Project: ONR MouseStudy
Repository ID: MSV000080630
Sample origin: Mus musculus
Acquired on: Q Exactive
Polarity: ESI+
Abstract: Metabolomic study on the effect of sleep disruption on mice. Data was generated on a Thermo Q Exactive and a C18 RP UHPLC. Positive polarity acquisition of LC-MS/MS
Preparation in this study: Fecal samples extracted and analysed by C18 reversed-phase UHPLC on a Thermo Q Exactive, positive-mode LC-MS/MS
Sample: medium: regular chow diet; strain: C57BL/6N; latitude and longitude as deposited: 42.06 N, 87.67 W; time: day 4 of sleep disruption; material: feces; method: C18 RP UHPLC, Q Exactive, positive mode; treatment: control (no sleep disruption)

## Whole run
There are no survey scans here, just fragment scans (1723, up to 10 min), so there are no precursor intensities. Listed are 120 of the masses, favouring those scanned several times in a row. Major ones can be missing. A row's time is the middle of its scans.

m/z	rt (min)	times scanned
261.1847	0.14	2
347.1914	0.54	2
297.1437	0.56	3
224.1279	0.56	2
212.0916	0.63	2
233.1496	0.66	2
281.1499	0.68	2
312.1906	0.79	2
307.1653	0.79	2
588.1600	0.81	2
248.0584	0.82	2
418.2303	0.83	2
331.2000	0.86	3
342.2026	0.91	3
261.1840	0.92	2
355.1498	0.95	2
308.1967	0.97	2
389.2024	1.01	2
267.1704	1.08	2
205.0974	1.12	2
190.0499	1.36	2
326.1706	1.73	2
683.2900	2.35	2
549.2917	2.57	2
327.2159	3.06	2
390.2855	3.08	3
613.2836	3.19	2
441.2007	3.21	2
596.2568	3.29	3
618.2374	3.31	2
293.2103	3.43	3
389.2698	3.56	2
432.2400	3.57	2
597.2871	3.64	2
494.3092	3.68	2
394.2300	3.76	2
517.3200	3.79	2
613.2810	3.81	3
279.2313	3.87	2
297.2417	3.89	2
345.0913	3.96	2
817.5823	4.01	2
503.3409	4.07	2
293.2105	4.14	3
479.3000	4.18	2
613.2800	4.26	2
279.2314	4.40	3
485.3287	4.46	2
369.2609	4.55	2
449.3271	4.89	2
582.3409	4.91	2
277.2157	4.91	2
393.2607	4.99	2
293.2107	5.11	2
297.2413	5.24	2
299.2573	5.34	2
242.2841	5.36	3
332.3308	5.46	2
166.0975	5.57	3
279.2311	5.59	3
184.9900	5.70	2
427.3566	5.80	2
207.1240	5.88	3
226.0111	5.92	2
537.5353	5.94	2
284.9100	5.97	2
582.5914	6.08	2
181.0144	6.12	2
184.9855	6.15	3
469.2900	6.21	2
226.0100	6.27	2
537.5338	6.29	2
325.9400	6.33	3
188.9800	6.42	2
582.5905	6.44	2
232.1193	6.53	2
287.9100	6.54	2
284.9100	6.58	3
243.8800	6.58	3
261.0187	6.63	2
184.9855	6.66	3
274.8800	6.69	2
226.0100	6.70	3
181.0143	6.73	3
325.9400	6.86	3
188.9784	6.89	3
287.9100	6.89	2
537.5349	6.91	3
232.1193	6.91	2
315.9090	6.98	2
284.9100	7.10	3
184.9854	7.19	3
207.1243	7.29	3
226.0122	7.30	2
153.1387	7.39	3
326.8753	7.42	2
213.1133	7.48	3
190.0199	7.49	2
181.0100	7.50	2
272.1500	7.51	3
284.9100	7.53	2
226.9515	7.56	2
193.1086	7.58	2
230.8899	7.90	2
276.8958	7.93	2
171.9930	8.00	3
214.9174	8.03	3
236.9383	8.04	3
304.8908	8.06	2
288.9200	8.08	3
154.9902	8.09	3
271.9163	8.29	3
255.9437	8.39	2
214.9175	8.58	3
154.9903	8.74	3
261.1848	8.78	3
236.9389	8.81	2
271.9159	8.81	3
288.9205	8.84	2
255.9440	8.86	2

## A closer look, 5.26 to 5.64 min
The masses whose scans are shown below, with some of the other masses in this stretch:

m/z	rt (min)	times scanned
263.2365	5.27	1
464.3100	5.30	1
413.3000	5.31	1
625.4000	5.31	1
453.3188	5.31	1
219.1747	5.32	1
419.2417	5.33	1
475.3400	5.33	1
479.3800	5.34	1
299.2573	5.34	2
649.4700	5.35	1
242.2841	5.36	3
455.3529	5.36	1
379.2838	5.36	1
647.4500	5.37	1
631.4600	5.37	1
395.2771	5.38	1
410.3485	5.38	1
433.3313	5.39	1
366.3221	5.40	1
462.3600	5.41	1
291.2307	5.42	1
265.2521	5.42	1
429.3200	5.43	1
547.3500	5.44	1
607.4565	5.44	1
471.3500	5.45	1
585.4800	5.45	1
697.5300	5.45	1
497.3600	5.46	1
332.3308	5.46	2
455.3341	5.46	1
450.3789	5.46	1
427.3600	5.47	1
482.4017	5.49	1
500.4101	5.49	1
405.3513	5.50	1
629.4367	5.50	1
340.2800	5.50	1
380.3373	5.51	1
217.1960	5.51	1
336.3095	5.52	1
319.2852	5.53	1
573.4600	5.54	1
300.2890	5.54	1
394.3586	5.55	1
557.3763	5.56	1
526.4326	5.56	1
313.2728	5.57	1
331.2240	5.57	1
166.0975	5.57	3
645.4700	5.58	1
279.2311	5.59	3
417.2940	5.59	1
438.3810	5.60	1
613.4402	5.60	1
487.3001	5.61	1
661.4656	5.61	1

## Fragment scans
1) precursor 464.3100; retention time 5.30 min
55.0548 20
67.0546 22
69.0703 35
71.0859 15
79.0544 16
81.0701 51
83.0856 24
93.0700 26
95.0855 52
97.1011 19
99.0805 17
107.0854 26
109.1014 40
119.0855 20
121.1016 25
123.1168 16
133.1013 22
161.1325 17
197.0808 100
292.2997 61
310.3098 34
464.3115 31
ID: Ion C23H47NO6P+, likely [M+H]+ of C23H46NO6P; structure open. A better scan would help confirm this.
Fragment ions: 464.3115 precursor; 310.3098 C20H40NO+; 292.2997 C20H38N+; 161.1325 C12H17+; 133.1013 C10H13+; 123.1168 C9H15+; 121.1016 C9H13+; 119.0855 C9H11+; 109.1014 C8H13+; 107.0854 C8H11+; 99.0805 C6H11O+; 97.1011 C7H13+; 95.0855 C7H11+; 93.0700 C7H9+; 83.0856 C6H11+; 81.0701 C6H9+; 79.0544 C6H7+; 71.0859 C5H11+; 69.0703 C5H9+; 67.0546 C5H7+; 55.0548 C4H7+

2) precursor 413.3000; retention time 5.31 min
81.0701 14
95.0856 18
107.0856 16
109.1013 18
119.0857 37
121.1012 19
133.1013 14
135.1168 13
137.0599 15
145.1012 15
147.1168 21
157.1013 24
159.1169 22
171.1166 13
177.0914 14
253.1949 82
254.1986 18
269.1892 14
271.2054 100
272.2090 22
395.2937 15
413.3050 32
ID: Fragments with one fitting formula: 171.1166 C13H15+, 159.1169 C12H15+, 157.1013 C12H13+, 147.1168 C11H15+, 145.1012 C11H13+, 135.1168 C10H15+, 133.1013 C10H13+, 121.1012 C9H13+, 119.0857 C9H11+, 109.1013 C8H13+, 107.0856 C8H11+, 95.0856 C7H11+, 81.0701 C6H9+. Tentative formulas, best first: C22H41N2O5+ 0.46.

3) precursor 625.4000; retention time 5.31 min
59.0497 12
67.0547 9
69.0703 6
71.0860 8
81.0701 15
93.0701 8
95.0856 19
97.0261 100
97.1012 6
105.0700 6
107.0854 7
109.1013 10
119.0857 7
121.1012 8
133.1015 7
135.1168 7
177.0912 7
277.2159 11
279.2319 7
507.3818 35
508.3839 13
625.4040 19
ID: Fragments with one fitting formula: 135.1168 C10H15+, 133.1015 C10H13+, 121.1012 C9H13+, 119.0857 C9H11+, 109.1013 C8H13+, 107.0854 C8H11+, 105.0700 C8H9+, 97.1012 C7H13+, 95.0856 C7H11+, 93.0701 C7H9+, 81.0701 C6H9+, 71.0860 C5H11+, 69.0703 C5H9+, 67.0547 C5H7+, 59.0497 C3H7O+.

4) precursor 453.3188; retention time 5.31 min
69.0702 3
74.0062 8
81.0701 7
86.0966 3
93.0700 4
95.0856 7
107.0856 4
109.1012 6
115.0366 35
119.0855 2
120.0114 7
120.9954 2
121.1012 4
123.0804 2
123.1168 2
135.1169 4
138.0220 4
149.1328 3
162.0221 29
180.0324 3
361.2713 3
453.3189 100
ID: Ion formula probably C24H46NaO6+.
Fragment ions: 453.3189 precursor; 149.1328 C11H17+; 135.1169 C10H15+; 123.1168 C9H15+; 123.0804 C8H11O+; 121.1012 C9H13+; 119.0855 C9H11+; 115.0366 C3H8NaO3+; 109.1012 C8H13+; 107.0856 C8H11+; 95.0856 C7H11+; 93.0700 C7H9+; 81.0701 C6H9+; 69.0702 C5H9+

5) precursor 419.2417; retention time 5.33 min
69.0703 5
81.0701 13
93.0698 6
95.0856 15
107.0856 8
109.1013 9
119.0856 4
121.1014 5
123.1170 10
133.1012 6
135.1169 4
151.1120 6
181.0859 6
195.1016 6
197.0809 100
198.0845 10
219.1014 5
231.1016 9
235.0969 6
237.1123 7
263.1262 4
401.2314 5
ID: Ion C24H35O6+, likely [M+H]+ of C24H34O6; structure open. Likely class: Prenol lipids.
Chance of each structure for C24H34O6 [M+H]+: 0.11 COC1=C(OC)C(=O)C(CC=C(C)CCC=C(C)CCCC(C)C(=O)O)=C(C)C1=O (in silico); 0.89 other
Fragment ions: 401.2314 C24H33O5+ (H2O lost); 263.1262 C15H19O4+; 237.1123 C13H17O4+; 235.0969 C13H15O4+; 231.1016 C14H15O3+; 219.1014 C13H15O3+; 197.0809 C10H13O4+; 195.1016 C11H15O3+; 181.0859 C10H13O3+; 151.1120 C10H15O+; 135.1169 C10H15+; 133.1012 C10H13+; 123.1170 C9H15+; 121.1014 C9H13+; 119.0856 C9H11+; 109.1013 C8H13+; 107.0856 C8H11+; 95.0856 C7H11+; 93.0698 C7H9+; 81.0701 C6H9+; 69.0703 C5H9+

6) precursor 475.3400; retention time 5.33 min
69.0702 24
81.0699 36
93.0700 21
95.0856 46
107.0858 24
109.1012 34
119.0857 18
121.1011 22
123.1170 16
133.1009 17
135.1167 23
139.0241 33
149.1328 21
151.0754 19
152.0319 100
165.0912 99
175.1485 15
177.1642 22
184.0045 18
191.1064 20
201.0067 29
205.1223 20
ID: Ion formula probably C29H47O5+.
Fragment ions: 205.1223 C13H17O2+; 191.1064 C12H15O2+; 177.1642 C13H21+; 175.1485 C13H19+; 165.0912 C10H13O2+; 151.0754 C9H11O2+; 149.1328 C11H17+; 135.1167 C10H15+; 133.1009 C10H13+; 123.1170 C9H15+; 121.1011 C9H13+; 119.0857 C9H11+; 109.1012 C8H13+; 107.0858 C8H11+; 95.0856 C7H11+; 93.0700 C7H9+; 81.0699 C6H9+; 69.0702 C5H9+

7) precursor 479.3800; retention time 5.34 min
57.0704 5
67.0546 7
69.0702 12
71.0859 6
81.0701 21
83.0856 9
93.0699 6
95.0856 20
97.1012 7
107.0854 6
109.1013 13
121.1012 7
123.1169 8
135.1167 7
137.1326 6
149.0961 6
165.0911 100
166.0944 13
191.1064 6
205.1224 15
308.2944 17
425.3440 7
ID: Fragments with one fitting formula: 137.1326 C10H17+, 135.1167 C10H15+, 123.1169 C9H15+, 121.1012 C9H13+, 109.1013 C8H13+, 107.0854 C8H11+, 97.1012 C7H13+, 95.0856 C7H11+, 93.0699 C7H9+, 83.0856 C6H11+, 81.0701 C6H9+, 71.0859 C5H11+, 69.0702 C5H9+, 67.0546 C5H7+, 57.0704 C4H9+.

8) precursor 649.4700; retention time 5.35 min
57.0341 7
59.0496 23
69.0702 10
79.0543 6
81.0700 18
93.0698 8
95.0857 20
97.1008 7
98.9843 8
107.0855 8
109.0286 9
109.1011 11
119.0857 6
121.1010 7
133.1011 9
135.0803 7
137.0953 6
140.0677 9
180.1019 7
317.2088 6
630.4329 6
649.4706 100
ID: Fragments with one fitting formula: 133.1011 C10H13+, 121.1010 C9H13+, 119.0857 C9H11+, 109.1011 C8H13+, 107.0855 C8H11+, 97.1008 C7H13+, 95.0857 C7H11+, 93.0698 C7H9+, 81.0700 C6H9+, 79.0543 C6H7+, 69.0702 C5H9+, 59.0496 C3H7O+, 57.0341 C3H5O+.

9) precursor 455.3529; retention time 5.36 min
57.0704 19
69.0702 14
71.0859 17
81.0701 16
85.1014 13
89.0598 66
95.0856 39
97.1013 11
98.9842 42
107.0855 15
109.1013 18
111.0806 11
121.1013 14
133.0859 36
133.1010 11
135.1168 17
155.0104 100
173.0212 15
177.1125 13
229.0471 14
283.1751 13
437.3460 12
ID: The ion is C30H47O3+. Likely class: Prenol lipids.
Fragment ions: 135.1168 C10H15+; 133.1010 C10H13+; 121.1013 C9H13+; 111.0806 C7H11O+; 109.1013 C8H13+; 107.0855 C8H11+; 97.1013 C7H13+; 95.0856 C7H11+; 85.1014 C6H13+; 81.0701 C6H9+; 71.0859 C5H11+; 69.0702 C5H9+; 57.0704 C4H9+

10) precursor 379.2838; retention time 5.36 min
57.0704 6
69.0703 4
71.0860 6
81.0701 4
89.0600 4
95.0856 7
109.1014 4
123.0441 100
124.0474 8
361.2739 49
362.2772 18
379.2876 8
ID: The ion is C23H39O4+. A better scan would help confirm this.
Fragment ions: 379.2876 precursor; 361.2739 C23H37O3+ (H2O lost); 123.0441 C7H7O2+; 109.1014 C8H13+; 95.0856 C7H11+; 81.0701 C6H9+; 71.0860 C5H11+; 69.0703 C5H9+; 57.0704 C4H9+

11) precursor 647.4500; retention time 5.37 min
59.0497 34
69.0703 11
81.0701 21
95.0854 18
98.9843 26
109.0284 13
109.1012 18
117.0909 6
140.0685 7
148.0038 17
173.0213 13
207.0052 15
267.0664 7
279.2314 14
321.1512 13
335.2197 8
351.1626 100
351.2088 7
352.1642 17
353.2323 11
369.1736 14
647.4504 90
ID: Ion formula probably C36H64NaO8+. A better scan would help confirm this.
Fragment ions: 647.4504 precursor; 173.0213 C8H6NaO3+; 117.0909 C6H13O2+; 109.1012 C8H13+; 109.0284 C6H5O2+; 95.0854 C7H11+; 81.0701 C6H9+; 69.0703 C5H9+; 59.0497 C3H7O+

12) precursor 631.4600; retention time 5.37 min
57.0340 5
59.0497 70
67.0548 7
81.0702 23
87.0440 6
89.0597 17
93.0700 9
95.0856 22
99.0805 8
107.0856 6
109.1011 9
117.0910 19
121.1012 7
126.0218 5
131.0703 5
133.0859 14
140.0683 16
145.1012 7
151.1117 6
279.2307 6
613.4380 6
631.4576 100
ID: Fragments with one fitting formula: 145.1012 C11H13+, 121.1012 C9H13+, 109.1011 C8H13+, 107.0856 C8H11+, 95.0856 C7H11+, 93.0700 C7H9+, 89.0597 C4H9O2+, 87.0440 C4H7O2+, 81.0702 C6H9+, 67.0548 C5H7+, 59.0497 C3H7O+, 57.0340 C3H5O+. Commonly read as 89.0597 (polyethylene glycol unit), though other structures fit.

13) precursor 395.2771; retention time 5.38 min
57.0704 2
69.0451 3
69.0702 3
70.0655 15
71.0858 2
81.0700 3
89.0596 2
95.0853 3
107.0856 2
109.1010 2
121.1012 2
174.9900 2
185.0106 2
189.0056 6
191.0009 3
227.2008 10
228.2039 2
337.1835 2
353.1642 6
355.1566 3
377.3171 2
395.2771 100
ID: Fragments with one fitting formula: 121.1012 C9H13+, 109.1010 C8H13+, 107.0856 C8H11+, 95.0853 C7H11+, 89.0596 C4H9O2+, 81.0700 C6H9+, 71.0858 C5H11+, 70.0655 C4H8N+, 69.0702 C5H9+, 69.0451 C3H5N2+, 57.0704 C4H9+. Commonly read as 70.0655 (proline immonium), though other structures fit.

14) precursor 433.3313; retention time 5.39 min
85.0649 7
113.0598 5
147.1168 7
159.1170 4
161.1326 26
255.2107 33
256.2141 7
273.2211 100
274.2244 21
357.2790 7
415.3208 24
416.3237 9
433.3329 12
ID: [M+H]+ of C27H44O4; a weak lead is Barbourgenin, CC1C2C(CC3C4CCC5CC(O)CCC5(C)C4CCC32C)OC12CCC(CO)CO2 or something close to it.
Fragment ions: 433.3329 precursor; 415.3208 C27H43O3+ (H2O lost); 357.2790 C24H37O2+ (C3H8O2 lost); 273.2211 C19H29O+; 255.2107 C19H27+; 161.1326 C12H17+; 159.1170 C12H15+; 147.1168 C11H15+; 113.0598 C6H9O2+; 85.0649 C5H9O+

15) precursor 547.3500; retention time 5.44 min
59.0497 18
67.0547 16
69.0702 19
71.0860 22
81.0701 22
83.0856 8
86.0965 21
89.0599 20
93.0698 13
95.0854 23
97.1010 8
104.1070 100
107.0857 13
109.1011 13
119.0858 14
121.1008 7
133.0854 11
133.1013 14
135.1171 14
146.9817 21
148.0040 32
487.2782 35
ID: Fragments with one fitting formula: 135.1171 C10H15+, 133.1013 C10H13+, 121.1008 C9H13+, 119.0858 C9H11+, 109.1011 C8H13+, 107.0857 C8H11+, 104.1070 C5H14NO+, 97.1010 C7H13+, 95.0854 C7H11+, 93.0698 C7H9+, 89.0599 C4H9O2+, 86.0965 C5H12N+, 83.0856 C6H11+, 81.0701 C6H9+, 71.0860 C5H11+, 69.0702 C5H9+, 67.0547 C5H7+, 59.0497 C3H7O+. Commonly read as 104.1070 (choline), 89.0599 (polyethylene glycol unit), 86.0965 (leucine or isoleucine immonium), though other structures fit.

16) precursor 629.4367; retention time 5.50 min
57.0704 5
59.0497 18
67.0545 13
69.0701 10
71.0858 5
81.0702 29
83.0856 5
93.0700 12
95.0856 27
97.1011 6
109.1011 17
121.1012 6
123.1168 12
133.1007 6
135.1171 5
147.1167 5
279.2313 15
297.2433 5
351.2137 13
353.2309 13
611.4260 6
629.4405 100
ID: Ion formula probably C36H62NaO7+. This ion alone may not settle the call.
Fragment ions: 629.4405 precursor; 611.4260 C36H60NaO6+ (H2O lost); 351.2137 C18H32NaO5+; 297.2433 C18H33O3+; 147.1167 C11H15+; 135.1171 C10H15+; 133.1007 C10H13+; 123.1168 C9H15+; 121.1012 C9H13+; 109.1011 C8H13+; 97.1011 C7H13+; 95.0856 C7H11+; 93.0700 C7H9+; 83.0856 C6H11+; 81.0702 C6H9+; 71.0858 C5H11+; 69.0701 C5H9+; 67.0545 C5H7+; 59.0497 C3H7O+; 57.0704 C4H9+

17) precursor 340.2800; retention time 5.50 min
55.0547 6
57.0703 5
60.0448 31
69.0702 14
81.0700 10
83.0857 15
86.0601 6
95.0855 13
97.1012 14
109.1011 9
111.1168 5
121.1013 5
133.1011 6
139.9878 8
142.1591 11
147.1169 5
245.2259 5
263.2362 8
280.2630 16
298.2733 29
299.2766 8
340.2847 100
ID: Fragments with one fitting formula: 142.1591 C9H20N+, 133.1011 C10H13+, 121.1013 C9H13+, 111.1168 C8H15+, 109.1011 C8H13+, 97.1012 C7H13+, 95.0855 C7H11+, 86.0601 C4H8NO+, 83.0857 C6H11+, 81.0700 C6H9+, 69.0702 C5H9+, 60.0448 C2H6NO+, 57.0703 C4H9+, 55.0547 C4H7+.

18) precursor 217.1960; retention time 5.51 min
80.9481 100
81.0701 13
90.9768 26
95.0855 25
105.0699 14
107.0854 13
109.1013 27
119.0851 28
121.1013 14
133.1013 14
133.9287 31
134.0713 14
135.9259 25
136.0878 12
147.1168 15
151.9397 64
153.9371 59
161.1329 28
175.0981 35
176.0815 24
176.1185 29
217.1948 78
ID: The ion is C16H25+. A better scan would help confirm this.

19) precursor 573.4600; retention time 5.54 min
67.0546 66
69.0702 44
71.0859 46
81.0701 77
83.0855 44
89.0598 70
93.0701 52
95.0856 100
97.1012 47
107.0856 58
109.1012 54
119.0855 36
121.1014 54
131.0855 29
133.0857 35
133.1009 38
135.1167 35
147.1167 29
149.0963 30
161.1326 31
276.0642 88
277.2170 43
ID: Fragments with one fitting formula: 161.1326 C12H17+, 147.1167 C11H15+, 135.1167 C10H15+, 133.1009 C10H13+, 131.0855 C10H11+, 121.1014 C9H13+, 119.0855 C9H11+, 109.1012 C8H13+, 107.0856 C8H11+, 97.1012 C7H13+, 95.0856 C7H11+, 93.0701 C7H9+, 89.0598 C4H9O2+, 83.0855 C6H11+, 81.0701 C6H9+, 71.0859 C5H11+, 69.0702 C5H9+, 67.0546 C5H7+. Commonly read as 89.0598 (polyethylene glycol unit), though other structures fit.

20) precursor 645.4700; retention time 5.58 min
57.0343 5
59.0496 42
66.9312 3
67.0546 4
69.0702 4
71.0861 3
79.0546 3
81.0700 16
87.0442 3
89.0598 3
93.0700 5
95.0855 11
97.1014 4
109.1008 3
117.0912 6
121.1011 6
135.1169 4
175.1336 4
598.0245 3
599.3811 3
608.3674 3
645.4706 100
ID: Fragments with one fitting formula: 135.1169 C10H15+, 121.1011 C9H13+, 109.1008 C8H13+, 97.1014 C7H13+, 95.0855 C7H11+, 93.0700 C7H9+, 89.0598 C4H9O2+, 87.0442 C4H7O2+, 81.0700 C6H9+, 79.0546 C6H7+, 71.0861 C5H11+, 69.0702 C5H9+, 67.0546 C5H7+, 59.0496 C3H7O+, 57.0343 C3H5O+. Tentative formulas, best first: C39H65O7+ 0.22.

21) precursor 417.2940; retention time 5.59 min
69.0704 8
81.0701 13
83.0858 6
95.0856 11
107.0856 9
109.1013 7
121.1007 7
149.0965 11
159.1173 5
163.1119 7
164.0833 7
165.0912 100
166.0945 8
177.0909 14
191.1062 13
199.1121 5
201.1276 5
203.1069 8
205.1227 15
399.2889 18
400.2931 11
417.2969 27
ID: Fragments with one fitting formula: 159.1173 C12H15+, 109.1013 C8H13+, 107.0856 C8H11+, 95.0856 C7H11+, 83.0858 C6H11+, 81.0701 C6H9+, 69.0704 C5H9+. Tentative formulas, best first: C21H41N2O6+ 0.11.

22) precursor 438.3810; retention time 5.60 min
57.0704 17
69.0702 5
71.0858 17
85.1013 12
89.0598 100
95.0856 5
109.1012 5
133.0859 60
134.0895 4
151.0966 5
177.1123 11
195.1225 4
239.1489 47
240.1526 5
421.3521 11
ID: Ion C23H52NO6+, likely [M+NH4]+ of C23H48O6; structure open.
Chance of each structure for C23H48O6 [M+NH4]+: 0.13 2-[2-[2-[2-(2-tridecoxyethoxy)ethoxy]ethoxy]ethoxy]ethanol, CCCCCCCCCCCCCOCCOCCOCCOCCOCCO; 0.08 CCCCCCCCCCCC(C)OCCOCCOCCOCCOCCO (in silico); 0.03 CCCCCCCC(CCCCC)OCCOCCOCCOCCOCCO; 0.76 other
Fragment ions: 421.3521 C23H49O6+ (NH3 lost); 239.1489 C10H23O6+; 195.1225 C8H19O5+; 151.0966 C6H15O4+; 109.1012 C8H13+; 95.0856 C7H11+; 85.1013 C6H13+; 71.0858 C5H11+; 69.0702 C5H9+; 57.0704 C4H9+

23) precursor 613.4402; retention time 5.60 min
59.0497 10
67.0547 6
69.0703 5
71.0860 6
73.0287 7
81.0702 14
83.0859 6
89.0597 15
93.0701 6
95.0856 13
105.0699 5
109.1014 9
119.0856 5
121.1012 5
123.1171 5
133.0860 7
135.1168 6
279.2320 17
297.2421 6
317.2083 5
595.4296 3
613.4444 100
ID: Ion C36H62NaO6+, likely [M+Na]+ of C36H62O6; structure open.
Fragment ions: 613.4444 precursor; 595.4296 C36H60NaO5+ (H2O lost); 317.2083 C18H30NaO3+; 279.2320 C18H31O2+; 135.1168 C10H15+; 123.1171 C9H15+; 121.1012 C9H13+; 119.0856 C9H11+; 109.1014 C8H13+; 105.0699 C8H9+; 95.0856 C7H11+; 93.0701 C7H9+; 83.0859 C6H11+; 81.0702 C6H9+; 73.0287 C3H5O2+; 71.0860 C5H11+; 69.0703 C5H9+; 67.0547 C5H7+; 59.0497 C3H7O+

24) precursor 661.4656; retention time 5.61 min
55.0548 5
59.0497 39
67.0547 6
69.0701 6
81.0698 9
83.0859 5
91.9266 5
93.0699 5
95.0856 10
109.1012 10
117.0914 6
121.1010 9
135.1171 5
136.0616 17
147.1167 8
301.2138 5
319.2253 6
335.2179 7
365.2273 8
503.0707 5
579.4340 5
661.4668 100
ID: Ion formula probably C37H66NaO8+. This ion alone may not settle the call.
Fragment ions: 661.4668 precursor; 365.2273 C19H34NaO5+; 335.2179 C18H32NaO4+; 301.2138 C18H30NaO2+; 147.1167 C11H15+; 135.1171 C10H15+; 121.1010 C9H13+; 117.0914 C6H13O2+; 109.1012 C8H13+; 95.0856 C7H11+; 93.0699 C7H9+; 83.0859 C6H11+; 81.0698 C6H9+; 69.0701 C5H9+; 67.0547 C5H7+; 59.0497 C3H7O+; 55.0548 C4H7+

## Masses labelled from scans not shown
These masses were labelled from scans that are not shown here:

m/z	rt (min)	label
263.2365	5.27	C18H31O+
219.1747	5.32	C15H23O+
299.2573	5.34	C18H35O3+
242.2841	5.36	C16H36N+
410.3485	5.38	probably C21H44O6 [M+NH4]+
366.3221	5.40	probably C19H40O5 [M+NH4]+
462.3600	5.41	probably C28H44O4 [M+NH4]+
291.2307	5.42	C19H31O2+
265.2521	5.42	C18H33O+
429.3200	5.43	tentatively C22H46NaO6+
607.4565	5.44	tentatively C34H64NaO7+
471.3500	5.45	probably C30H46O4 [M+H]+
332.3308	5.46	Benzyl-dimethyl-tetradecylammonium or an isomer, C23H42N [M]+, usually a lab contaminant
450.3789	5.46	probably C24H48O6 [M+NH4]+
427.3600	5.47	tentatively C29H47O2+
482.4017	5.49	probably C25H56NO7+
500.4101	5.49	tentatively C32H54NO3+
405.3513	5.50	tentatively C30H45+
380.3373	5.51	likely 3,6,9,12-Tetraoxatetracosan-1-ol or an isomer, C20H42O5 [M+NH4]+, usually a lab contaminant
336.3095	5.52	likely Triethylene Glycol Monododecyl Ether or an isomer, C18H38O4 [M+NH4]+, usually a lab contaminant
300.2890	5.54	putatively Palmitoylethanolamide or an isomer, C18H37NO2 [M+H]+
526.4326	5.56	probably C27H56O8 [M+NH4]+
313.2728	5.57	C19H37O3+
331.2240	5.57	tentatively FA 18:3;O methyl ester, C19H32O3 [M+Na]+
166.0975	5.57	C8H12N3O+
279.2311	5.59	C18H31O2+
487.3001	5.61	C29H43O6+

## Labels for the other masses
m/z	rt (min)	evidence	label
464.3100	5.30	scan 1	probably C23H46NO6P [M+H]+
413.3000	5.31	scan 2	unassigned
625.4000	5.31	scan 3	unassigned
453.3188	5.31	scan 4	tentatively C24H46NaO6+
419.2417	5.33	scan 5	probably C24H34O6 [M+H]+
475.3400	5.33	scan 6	tentatively C29H47O5+
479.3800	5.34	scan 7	unassigned
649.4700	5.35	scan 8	unassigned
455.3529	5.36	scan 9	C30H47O3+
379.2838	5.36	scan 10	probably C23H39O4+
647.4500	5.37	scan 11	tentatively C36H64NaO8+
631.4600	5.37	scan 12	unassigned
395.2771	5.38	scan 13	unassigned
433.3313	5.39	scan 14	tentatively Barbourgenin or an isomer, C27H44O4 [M+H]+
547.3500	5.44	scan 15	unassigned
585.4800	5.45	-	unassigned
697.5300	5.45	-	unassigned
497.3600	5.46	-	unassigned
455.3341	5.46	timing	probably [M+Na]+ of the molecule that gives 450.3789 (C24H48O6)
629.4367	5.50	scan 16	tentatively C36H62NaO7+
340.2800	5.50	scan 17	unassigned
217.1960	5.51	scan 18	probably C16H25+
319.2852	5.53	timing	probably [M+H]+ of the molecule that gives 336.3095 (likely Triethylene Glycol Monododecyl Ether or an isomer), usually a lab contaminant
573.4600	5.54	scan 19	unassigned
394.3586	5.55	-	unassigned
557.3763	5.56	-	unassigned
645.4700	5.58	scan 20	unassigned
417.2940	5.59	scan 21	unassigned
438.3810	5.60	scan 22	probably C23H48O6 [M+NH4]+
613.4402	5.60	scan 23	probably C36H62O6 [M+Na]+
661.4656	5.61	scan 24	tentatively C37H66NaO8+

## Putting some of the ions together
- At 5.46 min, 2 masses probably come from one molecule, C24H48O6: 450.3789 [M+NH4]+ and 455.3341 [M+Na]+.
- At 5.52 min, 2 masses probably come from one molecule, likely Triethylene Glycol Monododecyl Ether or an isomer (C18H38O4), usually a lab contaminant: 336.3095 [M+NH4]+ and 319.2852 [M+H]+.